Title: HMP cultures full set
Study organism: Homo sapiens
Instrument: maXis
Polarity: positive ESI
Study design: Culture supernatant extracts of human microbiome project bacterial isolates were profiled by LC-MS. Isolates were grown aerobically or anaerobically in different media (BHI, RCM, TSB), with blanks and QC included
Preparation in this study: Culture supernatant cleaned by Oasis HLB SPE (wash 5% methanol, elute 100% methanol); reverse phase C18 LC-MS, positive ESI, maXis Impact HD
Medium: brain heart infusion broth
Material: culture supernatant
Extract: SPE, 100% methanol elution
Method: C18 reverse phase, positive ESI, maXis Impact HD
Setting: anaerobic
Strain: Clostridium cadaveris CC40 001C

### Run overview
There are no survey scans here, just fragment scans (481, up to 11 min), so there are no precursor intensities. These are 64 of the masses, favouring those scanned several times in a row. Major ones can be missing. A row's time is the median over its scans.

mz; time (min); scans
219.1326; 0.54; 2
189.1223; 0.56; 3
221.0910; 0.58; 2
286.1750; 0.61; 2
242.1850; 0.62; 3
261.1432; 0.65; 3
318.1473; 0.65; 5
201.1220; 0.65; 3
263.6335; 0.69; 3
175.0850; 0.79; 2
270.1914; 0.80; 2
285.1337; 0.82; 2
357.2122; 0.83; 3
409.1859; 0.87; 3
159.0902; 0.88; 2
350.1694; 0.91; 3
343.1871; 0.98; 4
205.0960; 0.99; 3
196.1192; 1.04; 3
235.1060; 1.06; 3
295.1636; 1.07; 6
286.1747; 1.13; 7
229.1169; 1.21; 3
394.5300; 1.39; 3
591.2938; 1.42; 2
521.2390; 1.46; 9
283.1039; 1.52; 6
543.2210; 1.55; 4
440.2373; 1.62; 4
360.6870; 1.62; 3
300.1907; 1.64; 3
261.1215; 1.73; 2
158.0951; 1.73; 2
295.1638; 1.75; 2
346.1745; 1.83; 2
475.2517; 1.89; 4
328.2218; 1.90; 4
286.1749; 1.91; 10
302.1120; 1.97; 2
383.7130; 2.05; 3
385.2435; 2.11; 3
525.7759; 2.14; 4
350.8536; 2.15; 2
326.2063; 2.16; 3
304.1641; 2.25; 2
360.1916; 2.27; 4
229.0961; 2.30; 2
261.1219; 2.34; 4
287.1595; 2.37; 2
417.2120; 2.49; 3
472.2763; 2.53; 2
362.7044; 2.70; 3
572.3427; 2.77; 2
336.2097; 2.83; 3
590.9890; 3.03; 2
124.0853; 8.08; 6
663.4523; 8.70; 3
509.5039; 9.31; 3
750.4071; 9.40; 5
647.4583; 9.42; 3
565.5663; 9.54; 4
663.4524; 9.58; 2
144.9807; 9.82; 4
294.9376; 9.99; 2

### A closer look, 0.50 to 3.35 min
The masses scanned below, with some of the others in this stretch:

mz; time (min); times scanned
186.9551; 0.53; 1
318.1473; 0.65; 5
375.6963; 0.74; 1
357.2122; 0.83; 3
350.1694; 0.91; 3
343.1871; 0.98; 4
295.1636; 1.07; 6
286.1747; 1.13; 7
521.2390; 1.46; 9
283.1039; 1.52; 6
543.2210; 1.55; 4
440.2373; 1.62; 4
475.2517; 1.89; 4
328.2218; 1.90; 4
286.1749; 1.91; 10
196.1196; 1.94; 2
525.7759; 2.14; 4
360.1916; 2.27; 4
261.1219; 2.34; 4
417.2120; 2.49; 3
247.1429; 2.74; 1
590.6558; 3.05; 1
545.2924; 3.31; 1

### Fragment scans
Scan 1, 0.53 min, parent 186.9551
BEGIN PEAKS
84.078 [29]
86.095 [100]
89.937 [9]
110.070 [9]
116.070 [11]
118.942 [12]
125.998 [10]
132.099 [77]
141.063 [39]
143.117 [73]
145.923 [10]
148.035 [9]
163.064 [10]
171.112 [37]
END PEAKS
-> No confident match or formula.

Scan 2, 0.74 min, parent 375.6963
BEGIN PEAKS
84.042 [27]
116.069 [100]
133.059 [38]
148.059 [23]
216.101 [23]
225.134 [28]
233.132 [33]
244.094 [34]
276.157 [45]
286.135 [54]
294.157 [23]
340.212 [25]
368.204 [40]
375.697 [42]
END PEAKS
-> Not annotated.

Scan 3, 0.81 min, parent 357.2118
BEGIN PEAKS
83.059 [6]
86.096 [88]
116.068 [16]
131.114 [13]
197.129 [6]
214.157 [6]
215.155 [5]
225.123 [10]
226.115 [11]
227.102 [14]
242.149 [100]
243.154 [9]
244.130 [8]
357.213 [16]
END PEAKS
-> Best ion formula, uncertain: C16H29N4O5+. Confidence 0.58.
Annotated peaks: 357.213 C16H29N4O5+ (precursor) | 242.149 C11H20N3O3+ | 227.102 C10H15N2O4+ | 225.123 C11H17N2O3+ | 215.155 C14H19N2+ | 214.157 C15H20N+ | 197.129 C10H17N2O2+ | 86.096 C5H12N+
Structure candidates for C16H28N4O5 [M+H]+, most likely first: 21% Leu-Gln-Pro, CC(C)CC(N)C(=O)NC(CCC(N)=O)C(=O)N1CCCC1C(=O)O | 10% Ile-Gln-Pro, CCC(C)C(N)C(=O)NC(CCC(N)=O)C(=O)N1CCCC1C(=O)O | 5% Gln-Ile-Pro, CCC(C)C(NC(=O)C(N)CCC(N)=O)C(=O)N1CCCC1C(=O)O | 64% not listed

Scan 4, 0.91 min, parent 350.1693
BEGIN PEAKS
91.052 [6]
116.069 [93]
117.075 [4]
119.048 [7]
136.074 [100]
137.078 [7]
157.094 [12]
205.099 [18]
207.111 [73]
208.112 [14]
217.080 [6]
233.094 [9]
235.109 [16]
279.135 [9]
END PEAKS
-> Tentatively Ala-Tyr-Pro, CC(N)C(=O)NC(Cc1ccc(O)cc1)C(=O)N1CCCC1C(=O)O or a related isomer (C17H23N3O5, [M+H]+). Confidence 0.52. Class: Carboxylic acids and derivatives.
Annotated peaks: 235.109 C15H13N3+• | 217.080 C8H13N2O5+ | 207.111 C11H15N2O2+ | 119.048 C8H7O+
Structure candidates for C17H23N3O5 [M+H]+, most likely first: 27% Ala-Tyr-Pro, CC(N)C(=O)NC(Cc1ccc(O)cc1)C(=O)N1CCCC1C(=O)O | 14% Tyr-Ala-Pro, CC(NC(=O)C(N)Cc1ccc(O)cc1)C(=O)N1CCCC1C(=O)O | 59% not listed

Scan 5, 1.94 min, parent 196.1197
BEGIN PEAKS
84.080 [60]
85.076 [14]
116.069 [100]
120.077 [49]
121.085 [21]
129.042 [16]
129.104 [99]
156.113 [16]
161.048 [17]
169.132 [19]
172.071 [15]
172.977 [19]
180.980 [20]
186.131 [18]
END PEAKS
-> By mass alone: 85.076 C4H9N2+.

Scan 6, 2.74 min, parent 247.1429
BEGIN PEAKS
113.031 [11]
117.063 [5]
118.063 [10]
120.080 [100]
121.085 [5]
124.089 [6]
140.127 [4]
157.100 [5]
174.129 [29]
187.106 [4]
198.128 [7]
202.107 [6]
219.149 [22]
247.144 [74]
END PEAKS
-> Best ion formula, uncertain: C14H19N2O2+. Confidence 0.59.
Annotated peaks: 247.144 C14H19N2O2+ (precursor) | 219.149 C13H19N2O+ (CO lost) | 157.100 C12H13+ (C2H6N2O2 lost) | 120.080 C8H10N+

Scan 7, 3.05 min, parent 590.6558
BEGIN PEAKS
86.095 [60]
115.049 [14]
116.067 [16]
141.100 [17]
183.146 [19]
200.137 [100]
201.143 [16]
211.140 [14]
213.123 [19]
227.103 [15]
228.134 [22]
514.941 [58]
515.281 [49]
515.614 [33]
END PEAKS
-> By mass alone: 115.049 C4H7N2O2+.

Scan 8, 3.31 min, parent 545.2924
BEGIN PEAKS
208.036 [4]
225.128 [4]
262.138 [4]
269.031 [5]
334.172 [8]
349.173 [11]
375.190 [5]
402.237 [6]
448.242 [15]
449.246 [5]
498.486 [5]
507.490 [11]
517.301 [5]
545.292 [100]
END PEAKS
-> Best ion formula, uncertain: C26H42N4NaO7+. This ion alone may not settle the call. Confidence 0.71.
Annotated peaks: 545.292 C26H42N4NaO7+ (precursor) | 517.301 C25H42N4NaO6+ (CO lost) | 334.172 C15H25N3NaO4+ | 225.128 C16H17O+

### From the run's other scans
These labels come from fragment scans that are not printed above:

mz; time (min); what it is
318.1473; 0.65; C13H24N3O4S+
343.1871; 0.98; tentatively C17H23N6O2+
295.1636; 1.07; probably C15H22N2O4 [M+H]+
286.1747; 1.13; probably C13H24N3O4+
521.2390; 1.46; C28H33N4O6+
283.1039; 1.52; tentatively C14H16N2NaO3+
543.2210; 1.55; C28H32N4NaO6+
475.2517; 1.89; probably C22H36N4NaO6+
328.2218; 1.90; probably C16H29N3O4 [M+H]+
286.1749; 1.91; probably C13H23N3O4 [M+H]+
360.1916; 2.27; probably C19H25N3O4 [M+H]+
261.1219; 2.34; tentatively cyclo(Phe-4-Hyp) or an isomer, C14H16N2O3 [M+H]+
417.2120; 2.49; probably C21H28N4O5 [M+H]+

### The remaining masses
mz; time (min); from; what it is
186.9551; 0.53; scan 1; unknown
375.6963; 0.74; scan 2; unknown
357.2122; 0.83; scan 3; tentatively C16H29N4O5+
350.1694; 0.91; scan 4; tentatively Ala-Tyr-Pro or an isomer, C17H23N3O5 [M+H]+
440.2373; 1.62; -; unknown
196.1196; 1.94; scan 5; unknown
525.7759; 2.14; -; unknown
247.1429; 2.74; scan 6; tentatively C14H19N2O2+
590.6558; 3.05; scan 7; unknown
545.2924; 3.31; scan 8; tentatively C26H42N4NaO7+